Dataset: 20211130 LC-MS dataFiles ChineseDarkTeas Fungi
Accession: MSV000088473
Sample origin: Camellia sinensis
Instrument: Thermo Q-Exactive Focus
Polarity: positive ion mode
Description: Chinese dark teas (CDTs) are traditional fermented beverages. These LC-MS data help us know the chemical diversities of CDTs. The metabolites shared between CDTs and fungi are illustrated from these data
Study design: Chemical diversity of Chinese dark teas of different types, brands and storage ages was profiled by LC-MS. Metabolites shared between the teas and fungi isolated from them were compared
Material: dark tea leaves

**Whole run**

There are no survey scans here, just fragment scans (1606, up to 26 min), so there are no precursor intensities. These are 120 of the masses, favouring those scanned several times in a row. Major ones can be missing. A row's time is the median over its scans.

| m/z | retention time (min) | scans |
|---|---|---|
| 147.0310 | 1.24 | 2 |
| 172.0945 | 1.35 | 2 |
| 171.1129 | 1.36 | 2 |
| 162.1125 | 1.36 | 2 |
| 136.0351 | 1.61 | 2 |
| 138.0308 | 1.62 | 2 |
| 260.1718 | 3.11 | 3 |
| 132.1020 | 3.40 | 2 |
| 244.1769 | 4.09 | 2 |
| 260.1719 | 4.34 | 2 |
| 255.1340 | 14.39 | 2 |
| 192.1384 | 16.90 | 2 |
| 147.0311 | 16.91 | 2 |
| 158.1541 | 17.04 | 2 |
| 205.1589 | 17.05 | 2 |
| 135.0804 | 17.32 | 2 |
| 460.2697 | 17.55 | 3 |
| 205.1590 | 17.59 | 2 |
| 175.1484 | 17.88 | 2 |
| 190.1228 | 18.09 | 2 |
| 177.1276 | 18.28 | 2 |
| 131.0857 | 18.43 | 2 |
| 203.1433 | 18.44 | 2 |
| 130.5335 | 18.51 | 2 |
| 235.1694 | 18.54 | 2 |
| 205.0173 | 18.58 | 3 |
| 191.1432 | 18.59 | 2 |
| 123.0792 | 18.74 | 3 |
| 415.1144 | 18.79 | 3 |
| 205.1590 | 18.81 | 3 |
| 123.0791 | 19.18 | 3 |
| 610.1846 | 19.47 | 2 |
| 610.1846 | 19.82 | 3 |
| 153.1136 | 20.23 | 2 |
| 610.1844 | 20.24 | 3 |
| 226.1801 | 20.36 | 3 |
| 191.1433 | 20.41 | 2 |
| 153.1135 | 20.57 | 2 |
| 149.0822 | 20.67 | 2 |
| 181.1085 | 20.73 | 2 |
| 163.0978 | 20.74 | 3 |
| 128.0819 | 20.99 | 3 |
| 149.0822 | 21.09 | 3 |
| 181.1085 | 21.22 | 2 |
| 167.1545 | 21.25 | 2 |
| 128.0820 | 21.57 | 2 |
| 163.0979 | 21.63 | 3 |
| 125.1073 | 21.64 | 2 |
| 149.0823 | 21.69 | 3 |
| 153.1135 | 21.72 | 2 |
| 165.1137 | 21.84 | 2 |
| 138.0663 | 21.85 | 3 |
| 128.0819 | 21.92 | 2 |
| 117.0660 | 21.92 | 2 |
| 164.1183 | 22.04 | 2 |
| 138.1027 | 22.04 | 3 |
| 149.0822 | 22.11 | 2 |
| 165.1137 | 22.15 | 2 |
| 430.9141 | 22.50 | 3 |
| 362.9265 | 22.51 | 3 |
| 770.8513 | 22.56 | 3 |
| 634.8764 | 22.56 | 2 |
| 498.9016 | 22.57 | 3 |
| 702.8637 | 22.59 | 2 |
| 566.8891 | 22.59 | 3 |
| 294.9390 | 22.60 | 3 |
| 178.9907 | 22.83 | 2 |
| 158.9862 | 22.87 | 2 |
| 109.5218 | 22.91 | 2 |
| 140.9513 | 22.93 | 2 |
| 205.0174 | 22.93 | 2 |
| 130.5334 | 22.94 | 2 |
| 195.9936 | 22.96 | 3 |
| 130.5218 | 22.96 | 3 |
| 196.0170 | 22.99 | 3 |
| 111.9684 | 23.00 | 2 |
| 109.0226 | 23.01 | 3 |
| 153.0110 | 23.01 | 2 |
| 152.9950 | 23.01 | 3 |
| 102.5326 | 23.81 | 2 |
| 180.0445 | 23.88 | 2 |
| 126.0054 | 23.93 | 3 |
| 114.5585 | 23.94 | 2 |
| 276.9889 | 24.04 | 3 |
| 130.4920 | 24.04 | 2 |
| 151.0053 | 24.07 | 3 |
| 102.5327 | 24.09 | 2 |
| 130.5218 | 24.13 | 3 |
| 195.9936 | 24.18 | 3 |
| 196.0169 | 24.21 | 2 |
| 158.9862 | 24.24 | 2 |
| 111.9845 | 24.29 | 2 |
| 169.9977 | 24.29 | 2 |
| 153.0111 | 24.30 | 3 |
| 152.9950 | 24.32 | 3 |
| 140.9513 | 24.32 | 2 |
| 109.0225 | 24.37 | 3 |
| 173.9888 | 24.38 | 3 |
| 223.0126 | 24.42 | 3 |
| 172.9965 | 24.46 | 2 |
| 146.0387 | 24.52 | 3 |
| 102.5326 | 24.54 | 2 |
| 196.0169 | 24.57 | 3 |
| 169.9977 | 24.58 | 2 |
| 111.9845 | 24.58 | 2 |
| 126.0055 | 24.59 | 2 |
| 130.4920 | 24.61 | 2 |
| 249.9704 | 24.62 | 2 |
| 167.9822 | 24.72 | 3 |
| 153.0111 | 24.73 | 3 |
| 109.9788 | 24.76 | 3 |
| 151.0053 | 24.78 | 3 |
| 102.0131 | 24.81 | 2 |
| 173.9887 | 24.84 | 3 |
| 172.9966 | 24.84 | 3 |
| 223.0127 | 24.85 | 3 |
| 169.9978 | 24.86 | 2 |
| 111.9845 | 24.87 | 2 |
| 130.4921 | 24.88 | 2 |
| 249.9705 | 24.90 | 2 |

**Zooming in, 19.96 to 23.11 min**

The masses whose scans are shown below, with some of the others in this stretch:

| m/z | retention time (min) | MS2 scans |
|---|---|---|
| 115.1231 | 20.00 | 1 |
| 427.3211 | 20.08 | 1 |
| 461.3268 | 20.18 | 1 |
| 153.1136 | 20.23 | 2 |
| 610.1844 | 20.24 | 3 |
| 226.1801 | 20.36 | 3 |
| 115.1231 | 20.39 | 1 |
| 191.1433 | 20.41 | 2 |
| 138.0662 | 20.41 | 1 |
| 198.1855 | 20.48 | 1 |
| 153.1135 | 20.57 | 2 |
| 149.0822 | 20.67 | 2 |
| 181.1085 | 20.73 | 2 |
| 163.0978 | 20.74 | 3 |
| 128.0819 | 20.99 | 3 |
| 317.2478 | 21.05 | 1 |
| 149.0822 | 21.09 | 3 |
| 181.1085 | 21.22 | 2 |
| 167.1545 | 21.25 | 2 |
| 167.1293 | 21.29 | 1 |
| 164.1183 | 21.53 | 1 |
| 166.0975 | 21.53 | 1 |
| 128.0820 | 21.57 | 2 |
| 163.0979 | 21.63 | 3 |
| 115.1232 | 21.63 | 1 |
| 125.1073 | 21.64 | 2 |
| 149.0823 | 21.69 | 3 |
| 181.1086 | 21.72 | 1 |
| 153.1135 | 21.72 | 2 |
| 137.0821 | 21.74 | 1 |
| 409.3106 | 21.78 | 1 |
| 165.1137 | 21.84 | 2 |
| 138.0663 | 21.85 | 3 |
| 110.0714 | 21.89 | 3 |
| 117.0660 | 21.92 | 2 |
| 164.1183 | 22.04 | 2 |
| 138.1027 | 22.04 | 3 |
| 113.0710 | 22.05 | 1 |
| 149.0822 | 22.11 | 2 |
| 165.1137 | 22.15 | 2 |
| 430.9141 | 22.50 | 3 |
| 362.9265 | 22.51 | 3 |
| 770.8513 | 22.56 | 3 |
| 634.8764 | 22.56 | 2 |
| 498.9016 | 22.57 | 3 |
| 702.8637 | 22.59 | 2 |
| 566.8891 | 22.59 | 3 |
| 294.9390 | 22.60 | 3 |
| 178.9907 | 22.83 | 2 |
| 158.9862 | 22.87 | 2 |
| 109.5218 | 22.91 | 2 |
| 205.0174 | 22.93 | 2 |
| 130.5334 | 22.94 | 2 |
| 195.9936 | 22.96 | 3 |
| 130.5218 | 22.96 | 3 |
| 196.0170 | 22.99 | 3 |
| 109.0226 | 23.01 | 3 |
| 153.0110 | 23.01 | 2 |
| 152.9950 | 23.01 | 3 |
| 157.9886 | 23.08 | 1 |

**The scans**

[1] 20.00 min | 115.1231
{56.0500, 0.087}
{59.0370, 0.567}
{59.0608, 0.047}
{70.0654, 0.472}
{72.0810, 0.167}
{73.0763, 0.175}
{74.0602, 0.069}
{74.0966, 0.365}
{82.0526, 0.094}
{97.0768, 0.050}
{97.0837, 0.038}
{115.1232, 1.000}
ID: Ion formula C6H15N2+; adduct and structure open. Estimated probability 1.00. Class: Organonitrogen compounds.
Peak formulas, by exact mass: 56.0500: C3H6N+ (loss of C3H9N); 59.0608: C2H7N2+ (loss of C4H8); 70.0654: C4H8N+ (loss of C2H7N); 72.0810: C4H10N+ (loss of C2H5N); 73.0763: C3H9N2+ (loss of C3H6); 74.0966: C4H12N+ (loss of C2H3N); 115.1232: precursor

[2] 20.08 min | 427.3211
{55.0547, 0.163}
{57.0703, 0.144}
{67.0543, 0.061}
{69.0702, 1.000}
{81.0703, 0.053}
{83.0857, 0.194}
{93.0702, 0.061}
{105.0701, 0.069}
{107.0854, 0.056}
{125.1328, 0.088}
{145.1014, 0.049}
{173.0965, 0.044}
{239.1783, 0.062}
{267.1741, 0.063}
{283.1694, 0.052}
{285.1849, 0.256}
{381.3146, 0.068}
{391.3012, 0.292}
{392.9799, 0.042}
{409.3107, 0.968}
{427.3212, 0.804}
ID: Ion formula C28H43O3+; adduct and structure open. Estimated probability 1.00. Class: Steroids and steroid derivatives.
Peak formulas, by exact mass: 55.0547: C4H7+; 57.0703: C4H9+; 67.0543: C5H7+; 69.0702: C5H9+; 81.0703: C6H9+; 83.0857: C6H11+; 93.0702: C7H9+; 105.0701: C8H9+; 107.0854: C8H11+; 125.1328: C9H17+; 145.1014: C11H13+; 173.0965: C12H13O+; 267.1741: C19H23O+; 283.1694: C19H23O2+; 285.1849: C19H25O2+; 391.3012: C28H39O+ (loss of 2 H2O); 409.3107: C28H41O2+ (loss of H2O); 427.3212: precursor

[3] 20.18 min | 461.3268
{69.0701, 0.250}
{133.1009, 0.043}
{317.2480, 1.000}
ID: Tentative composition C28H45O5+. Estimated probability 0.61.
Possible structures for C28H44O5 [M+H]+ (probability): 0.11 Chaxine D, CC(C)C(C)CCC(C)C1CCC2C(=CC(=O)OC3(C)CCC(O)CC3=O)C(=O)CCC21C; 0.89 not listed
Peak formulas, by exact mass: 69.0701: C5H9+; 133.1009: C10H13+; 317.2480: C21H33O2+

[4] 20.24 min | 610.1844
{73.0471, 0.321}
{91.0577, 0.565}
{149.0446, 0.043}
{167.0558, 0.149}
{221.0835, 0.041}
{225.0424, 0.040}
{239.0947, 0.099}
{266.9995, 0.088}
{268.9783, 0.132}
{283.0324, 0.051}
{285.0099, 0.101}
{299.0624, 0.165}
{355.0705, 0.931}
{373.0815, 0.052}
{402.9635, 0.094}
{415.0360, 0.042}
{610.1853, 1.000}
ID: Reads as siloxane background ion. Estimated probability 0.95.

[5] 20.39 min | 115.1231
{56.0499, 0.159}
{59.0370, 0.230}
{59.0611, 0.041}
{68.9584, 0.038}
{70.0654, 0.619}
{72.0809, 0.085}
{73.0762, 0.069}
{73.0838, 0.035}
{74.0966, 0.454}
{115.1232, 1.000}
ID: Ion formula C6H15N2+; adduct and structure open. Estimated probability 1.00. Class: Organonitrogen compounds.
Peak formulas, by exact mass: 56.0499: C3H6N+ (loss of C3H9N); 59.0611: C2H7N2+ (loss of C4H8); 70.0654: C4H8N+ (loss of C2H7N); 72.0809: C4H10N+ (loss of C2H5N); 73.0762: C3H9N2+ (loss of C3H6); 74.0966: C4H12N+ (loss of C2H3N); 115.1232: precursor

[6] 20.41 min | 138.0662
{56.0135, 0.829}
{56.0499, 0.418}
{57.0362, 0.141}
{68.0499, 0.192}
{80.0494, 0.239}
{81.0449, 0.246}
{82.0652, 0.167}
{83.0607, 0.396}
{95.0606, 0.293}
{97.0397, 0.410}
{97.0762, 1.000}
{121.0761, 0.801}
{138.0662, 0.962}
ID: Tentative composition C6H8N3O+. Estimated probability 0.81.
Peak formulas, by exact mass: 56.0135: C2H2NO+ (loss of C4H6N2); 56.0499: C3H6N+ (loss of C3H2N2O); 68.0499: C4H6N+ (loss of C2H2N2O); 80.0494: C5H6N+ (loss of CH2N2O); 81.0449: C4H5N2+ (loss of C2H3NO); 82.0652: C5H8N+ (loss of CN2O); 83.0607: C4H7N2+ (loss of C2HNO); 95.0606: C5H7N2+ (loss of HNCO); 97.0397: C4H5N2O+ (loss of C2H3N); 138.0662: precursor

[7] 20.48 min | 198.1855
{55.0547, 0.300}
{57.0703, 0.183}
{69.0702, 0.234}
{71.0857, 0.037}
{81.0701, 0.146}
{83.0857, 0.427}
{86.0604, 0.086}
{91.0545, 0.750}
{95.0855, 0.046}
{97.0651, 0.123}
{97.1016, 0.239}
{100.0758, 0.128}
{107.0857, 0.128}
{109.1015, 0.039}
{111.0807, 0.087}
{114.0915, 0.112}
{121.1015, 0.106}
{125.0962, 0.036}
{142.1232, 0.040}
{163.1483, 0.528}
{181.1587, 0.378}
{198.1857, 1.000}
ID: Ion formula C12H24NO+; adduct and structure open. Estimated probability 1.00. Class: Fatty Acyls.
Possible structures for C12H25NO2 [M+H-H2O]+ (probability): 0.07 3-hydroxydodecanamide, CCCCCCCCCC(O)CC(N)=O; 0.03 CCCCCCC(O)CCCCC(N)=O (in silico); 0.90 not listed
Peak formulas, by exact mass: 55.0547: C4H7+; 57.0703: C4H9+; 69.0702: C5H9+; 71.0857: C5H11+; 81.0701: C6H9+; 83.0857: C6H11+; 86.0604: C4H8NO+; 91.0545: C7H7+; 95.0855: C7H11+; 97.0651: C6H9O+; 97.1016: C7H13+; 100.0758: C5H10NO+ (loss of C7H14); 107.0857: C8H11+; 109.1015: C8H13+ (loss of C4H11NO); 111.0807: C7H11O+ (loss of C5H13N); 114.0915: C6H12NO+ (loss of C6H12); 121.1015: C9H13+; 125.0962: C8H13O+ (loss of C4H11N); 142.1232: C8H16NO+ (loss of C4H8); 163.1483: C12H19+ (loss of H2O + NH3); 181.1587: C12H21O+ (loss of NH3); 198.1857: precursor

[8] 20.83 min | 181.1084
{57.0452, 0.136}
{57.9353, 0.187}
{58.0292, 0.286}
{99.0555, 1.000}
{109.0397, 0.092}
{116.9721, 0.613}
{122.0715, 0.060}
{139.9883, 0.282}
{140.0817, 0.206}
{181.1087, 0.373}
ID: Ion formula C8H13N4O+; adduct and structure open. This ion alone may not settle the call. Estimated probability 0.98.
Peak formulas, by exact mass: 57.0452: C2H5N2+; 58.0292: C2H4NO+; 99.0555: C4H7N2O+ (loss of C4H6N2); 109.0397: C5H5N2O+ (loss of C3H8N2); 122.0715: C6H8N3+ (loss of C2H5NO); 140.0817: C6H10N3O+ (loss of C2H3N); 181.1087: precursor

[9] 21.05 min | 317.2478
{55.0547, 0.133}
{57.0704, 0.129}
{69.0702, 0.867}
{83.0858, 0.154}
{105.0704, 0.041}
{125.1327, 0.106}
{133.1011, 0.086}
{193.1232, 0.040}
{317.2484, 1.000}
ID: Ion C21H33O2+, likely [M+H]+ of C21H32O2; structure open. Estimated probability 0.84.
Peak formulas, by exact mass: 55.0547: C4H7+; 57.0704: C4H9+; 69.0702: C5H9+; 83.0858: C6H11+; 105.0704: C8H9+; 125.1327: C9H17+; 133.1011: C10H13+; 193.1232: C12H17O2+; 317.2484: precursor

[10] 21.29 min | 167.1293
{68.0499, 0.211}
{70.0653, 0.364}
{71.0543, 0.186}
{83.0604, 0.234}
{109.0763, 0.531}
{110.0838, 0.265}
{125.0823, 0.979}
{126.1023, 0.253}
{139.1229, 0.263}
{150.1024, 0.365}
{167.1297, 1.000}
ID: Ion formula C8H15N4+; adduct and structure open. Estimated probability 1.00.
Peak formulas, by exact mass: 68.0499: C4H6N+ (loss of C4H9N3); 70.0653: C4H8N+ (loss of C4H7N3); 83.0604: C4H7N2+ (loss of C4H8N2); 109.0763: C6H9N2+ (loss of C2H6N2); 125.0823: C5H9N4+ (loss of C3H6); 126.1023: C6H12N3+ (loss of C2H3N); 150.1024: C8H12N3+ (loss of NH3); 167.1297: precursor

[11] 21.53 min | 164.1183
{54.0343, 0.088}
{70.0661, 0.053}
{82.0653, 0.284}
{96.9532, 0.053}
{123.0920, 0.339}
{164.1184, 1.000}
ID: Ion formula C9H14N3+; adduct and structure open. Estimated probability 1.00.
Peak formulas, by exact mass: 54.0343: C3H4N+; 70.0661: C4H8N+ (loss of C5H6N2); 82.0653: C5H8N+ (loss of C4H6N2); 123.0920: C7H11N2+ (loss of C2H3N); 164.1184: precursor

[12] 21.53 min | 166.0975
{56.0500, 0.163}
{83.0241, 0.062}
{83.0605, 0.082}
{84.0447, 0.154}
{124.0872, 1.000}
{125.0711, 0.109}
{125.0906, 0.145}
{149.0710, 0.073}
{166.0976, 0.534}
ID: Ion C8H12N3O+, likely [M+H]+ of C8H11N3O; structure open. Estimated probability 0.95. Class: Organonitrogen compounds.
Possible structures for C8H11N3O [M+H]+ (probability): 0.05 N-(4,6-dimethylpyrimidin-2-yl)acetamide, CC(=O)Nc1nc(C)cc(C)n1; 0.05 N-(2,5-dimethylpyrimidin-4-yl)acetamide, CC(=O)Nc1nc(C)ncc1C (in silico); 0.90 not listed
Peak formulas, by exact mass: 56.0500: C3H6N+; 83.0241: C3H3N2O+ (loss of C5H9N); 83.0605: C4H7N2+ (loss of C4H5NO); 84.0447: C4H6NO+ (loss of C4H6N2); 124.0872: C6H10N3+ (loss of C2H2O); 125.0711: C6H9N2O+ (loss of C2H3N); 149.0710: C8H9N2O+ (loss of NH3); 166.0976: precursor

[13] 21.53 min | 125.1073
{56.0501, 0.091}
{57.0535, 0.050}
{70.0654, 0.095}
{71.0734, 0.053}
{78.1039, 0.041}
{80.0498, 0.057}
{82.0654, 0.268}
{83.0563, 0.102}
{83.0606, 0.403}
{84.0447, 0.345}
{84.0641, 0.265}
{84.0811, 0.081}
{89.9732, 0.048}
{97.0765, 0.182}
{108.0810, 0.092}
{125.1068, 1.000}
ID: Ion formula C7H13N2+; adduct and structure open. Estimated probability 0.99.
Peak formulas, by exact mass: 56.0501: C3H6N+ (loss of C4H7N); 70.0654: C4H8N+ (loss of C3H5N); 80.0498: C5H6N+ (loss of C2H7N); 82.0654: C5H8N+ (loss of C2H5N); 83.0606: C4H7N2+ (loss of C3H6); 84.0811: C5H10N+ (loss of C2H3N); 97.0765: C5H9N2+ (loss of C2H4); 108.0810: C7H10N+ (loss of NH3); 125.1068: precursor

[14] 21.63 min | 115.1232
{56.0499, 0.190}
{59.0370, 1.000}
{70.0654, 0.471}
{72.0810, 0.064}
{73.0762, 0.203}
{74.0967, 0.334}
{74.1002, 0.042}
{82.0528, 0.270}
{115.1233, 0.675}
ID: Ion formula C6H15N2+; adduct and structure open.

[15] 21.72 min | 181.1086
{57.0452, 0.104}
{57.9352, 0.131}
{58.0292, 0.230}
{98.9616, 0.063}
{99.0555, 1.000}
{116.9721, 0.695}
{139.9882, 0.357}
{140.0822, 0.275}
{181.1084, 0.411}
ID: Ion formula C8H13N4O+; adduct and structure open. This ion alone may not settle the call. Estimated probability 0.98.
Peak formulas, by exact mass: 57.0452: C2H5N2+; 58.0292: C2H4NO+; 99.0555: C4H7N2O+ (loss of C4H6N2); 140.0822: C6H10N3O+ (loss of C2H3N); 181.1084: precursor

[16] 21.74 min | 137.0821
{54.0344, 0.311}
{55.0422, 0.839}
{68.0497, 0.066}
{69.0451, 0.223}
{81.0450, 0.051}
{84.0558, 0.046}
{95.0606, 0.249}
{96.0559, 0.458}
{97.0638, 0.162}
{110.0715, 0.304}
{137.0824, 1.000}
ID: Ion formula C6H9N4+; adduct and structure open. Estimated probability 1.00.
Peak formulas, by exact mass: 54.0344: C3H4N+ (loss of C3H5N3); 68.0497: C4H6N+ (loss of C2H3N3); 69.0451: C3H5N2+ (loss of C3H4N2); 81.0450: C4H5N2+ (loss of C2H4N2); 84.0558: C3H6N3+ (loss of C3H3N); 95.0606: C5H7N2+ (loss of CH2N2); 96.0559: C4H6N3+ (loss of C2H3N); 110.0715: C5H8N3+ (loss of HCN); 137.0824: precursor

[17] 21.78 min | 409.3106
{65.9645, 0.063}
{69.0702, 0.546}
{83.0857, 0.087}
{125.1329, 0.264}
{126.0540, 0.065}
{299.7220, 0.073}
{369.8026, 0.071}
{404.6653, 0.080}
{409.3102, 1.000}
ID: Tentative composition C28H41O2+. A better scan would help confirm this. Estimated probability 0.88.
Possible structures for C28H40O2 [M+H]+ (probability): 0.06 CC(C)C(C)C=CC(C)C1CC(=O)C2=C3C=CC4CC(=O)CCC4(C)C3CCC21C (in silico); 0.03 CC(C)C(C)C=CC(C)(O)C1CCC2=C3C=CC4=CC(=O)CCC4(C)C3CCC21C; 0.03 C=C(CCC(C)C1C(=O)CC2C3C(=O)C=C4C=CCCC4(C)C3CCC21C)C(C)C; 0.03 Tricholimbrin C, Cc1c2c(cc3c1CCC1(C)C3C(=O)CC1C(C)C=CC(C)C(C)C)CCC(O)C2; 0.85 not listed
Peak formulas, by exact mass: 69.0702: C5H9+; 83.0857: C6H11+; 125.1329: C9H17+; 409.3102: precursor

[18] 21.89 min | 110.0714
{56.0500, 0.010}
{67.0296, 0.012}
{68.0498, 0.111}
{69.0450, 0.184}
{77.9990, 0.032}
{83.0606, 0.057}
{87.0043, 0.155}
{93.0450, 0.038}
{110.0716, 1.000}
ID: Ion formula C5H8N3+; adduct and structure open. Estimated probability 1.00.
Peak formulas, by exact mass: 56.0500: C3H6N+ (loss of C2H2N2); 67.0296: C3H3N2+ (loss of C2H5N); 68.0498: C4H6N+ (loss of CH2N2); 69.0450: C3H5N2+ (loss of C2H3N); 83.0606: C4H7N2+ (loss of HCN); 93.0450: C5H5N2+ (loss of NH3); 110.0716: precursor

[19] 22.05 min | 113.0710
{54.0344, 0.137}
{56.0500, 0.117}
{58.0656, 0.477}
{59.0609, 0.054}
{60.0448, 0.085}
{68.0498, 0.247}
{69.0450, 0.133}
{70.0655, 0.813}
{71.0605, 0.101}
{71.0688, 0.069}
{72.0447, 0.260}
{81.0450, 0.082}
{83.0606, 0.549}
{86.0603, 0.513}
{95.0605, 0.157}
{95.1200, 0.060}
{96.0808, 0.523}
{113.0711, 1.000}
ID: Ion formula C5H9N2O+; adduct and structure open. Estimated probability 1.00.
Peak formulas, by exact mass: 54.0344: C3H4N+ (loss of C2H5NO); 56.0500: C3H6N+ (loss of C2H3NO); 58.0656: C3H8N+ (loss of C2HNO); 59.0609: C2H7N2+ (loss of C3H2O); 60.0448: C2H6NO+ (loss of C3H3N); 68.0498: C4H6N+ (loss of CH3NO); 69.0450: C3H5N2+ (loss of C2H4O); 70.0655: C4H8N+ (loss of HNCO); 71.0605: C3H7N2+ (loss of C2H2O); 72.0447: C3H6NO+ (loss of C2H3N); 81.0450: C4H5N2+ (loss of CH4O); 83.0606: C4H7N2+ (loss of CH2O); 86.0603: C4H8NO+ (loss of HCN); 95.0605: C5H7N2+ (loss of H2O); 113.0711: precursor

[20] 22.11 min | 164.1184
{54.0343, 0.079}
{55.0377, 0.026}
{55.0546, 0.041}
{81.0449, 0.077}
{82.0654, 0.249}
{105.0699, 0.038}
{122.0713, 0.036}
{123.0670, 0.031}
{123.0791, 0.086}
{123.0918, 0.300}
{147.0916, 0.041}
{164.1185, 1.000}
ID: Ion formula C9H14N3+; adduct and structure open. Estimated probability 1.00.
Peak formulas, by exact mass: 54.0343: C3H4N+; 55.0546: C4H7+; 81.0449: C4H5N2+ (loss of C5H9N); 82.0654: C5H8N+ (loss of C4H6N2); 105.0699: C8H9+ (loss of CH5N3); 122.0713: C6H8N3+ (loss of C3H6); 123.0791: C6H9N3+•; 123.0918: C7H11N2+ (loss of C2H3N); 147.0916: C9H11N2+ (loss of NH3); 164.1185: precursor

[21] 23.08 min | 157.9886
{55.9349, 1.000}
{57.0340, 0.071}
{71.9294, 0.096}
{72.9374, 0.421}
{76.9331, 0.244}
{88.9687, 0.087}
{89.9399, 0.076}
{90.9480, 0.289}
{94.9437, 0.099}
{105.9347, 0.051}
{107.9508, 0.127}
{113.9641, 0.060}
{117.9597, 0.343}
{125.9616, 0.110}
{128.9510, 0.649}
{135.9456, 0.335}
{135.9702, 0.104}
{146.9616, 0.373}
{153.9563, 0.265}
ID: Reads as inorganic or metal-containing ion. Estimated probability 0.80.

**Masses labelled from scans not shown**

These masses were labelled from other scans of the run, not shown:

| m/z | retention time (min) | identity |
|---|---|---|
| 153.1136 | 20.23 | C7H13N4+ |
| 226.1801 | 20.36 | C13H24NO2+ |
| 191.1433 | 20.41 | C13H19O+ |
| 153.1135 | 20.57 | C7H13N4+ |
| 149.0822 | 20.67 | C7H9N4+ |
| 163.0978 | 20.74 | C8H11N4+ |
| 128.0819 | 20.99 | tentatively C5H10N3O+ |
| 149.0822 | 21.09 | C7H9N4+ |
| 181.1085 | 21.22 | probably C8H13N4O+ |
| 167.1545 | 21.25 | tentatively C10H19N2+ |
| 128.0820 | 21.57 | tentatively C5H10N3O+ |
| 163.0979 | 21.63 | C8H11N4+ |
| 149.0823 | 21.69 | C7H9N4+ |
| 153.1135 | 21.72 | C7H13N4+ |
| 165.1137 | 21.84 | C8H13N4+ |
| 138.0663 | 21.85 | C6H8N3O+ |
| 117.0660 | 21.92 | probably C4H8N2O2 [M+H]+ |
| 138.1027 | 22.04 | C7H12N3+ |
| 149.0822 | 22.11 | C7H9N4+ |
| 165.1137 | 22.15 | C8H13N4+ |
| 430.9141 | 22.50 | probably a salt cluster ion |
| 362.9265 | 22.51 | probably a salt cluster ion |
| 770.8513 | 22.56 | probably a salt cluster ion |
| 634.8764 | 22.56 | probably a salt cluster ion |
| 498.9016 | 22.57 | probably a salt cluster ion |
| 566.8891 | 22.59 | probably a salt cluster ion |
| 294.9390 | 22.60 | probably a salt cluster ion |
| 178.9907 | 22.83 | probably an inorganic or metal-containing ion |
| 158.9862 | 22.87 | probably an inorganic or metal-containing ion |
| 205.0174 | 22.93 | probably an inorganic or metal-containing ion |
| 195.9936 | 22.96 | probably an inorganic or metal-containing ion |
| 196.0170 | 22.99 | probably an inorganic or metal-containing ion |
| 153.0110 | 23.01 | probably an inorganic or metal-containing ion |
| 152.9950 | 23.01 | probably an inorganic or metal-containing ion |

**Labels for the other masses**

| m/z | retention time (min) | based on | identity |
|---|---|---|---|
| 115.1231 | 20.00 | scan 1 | C6H15N2+ |
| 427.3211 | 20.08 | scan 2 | C28H43O3+ |
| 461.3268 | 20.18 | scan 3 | tentatively C28H45O5+ |
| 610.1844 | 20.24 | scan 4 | probably a siloxane background ion |
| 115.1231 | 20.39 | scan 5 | C6H15N2+ |
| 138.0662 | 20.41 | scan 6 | tentatively C6H8N3O+ |
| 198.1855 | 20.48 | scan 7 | C12H24NO+ |
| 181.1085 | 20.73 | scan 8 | probably C8H13N4O+ |
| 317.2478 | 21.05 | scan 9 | probably C21H32O2 [M+H]+ |
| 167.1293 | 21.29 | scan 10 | C8H15N4+ |
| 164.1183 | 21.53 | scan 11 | C9H14N3+ |
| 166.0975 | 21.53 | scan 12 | probably C8H11N3O [M+H]+ |
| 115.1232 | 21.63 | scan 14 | probably C6H15N2+ |
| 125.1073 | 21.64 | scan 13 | C7H13N2+ |
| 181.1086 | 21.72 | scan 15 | probably C8H13N4O+ |
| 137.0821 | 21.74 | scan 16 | C6H9N4+ |
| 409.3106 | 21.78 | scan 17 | tentatively C28H41O2+ |
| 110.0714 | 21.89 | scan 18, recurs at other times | C5H8N3+ (perhaps background, or a peak's tail) |
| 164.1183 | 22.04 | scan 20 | C9H14N3+ |
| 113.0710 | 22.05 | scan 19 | C5H9N2O+ |
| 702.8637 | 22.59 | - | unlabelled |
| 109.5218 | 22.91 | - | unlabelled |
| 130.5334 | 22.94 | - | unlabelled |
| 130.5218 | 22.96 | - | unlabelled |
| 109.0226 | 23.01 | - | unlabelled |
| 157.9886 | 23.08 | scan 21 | probably an inorganic or metal-containing ion |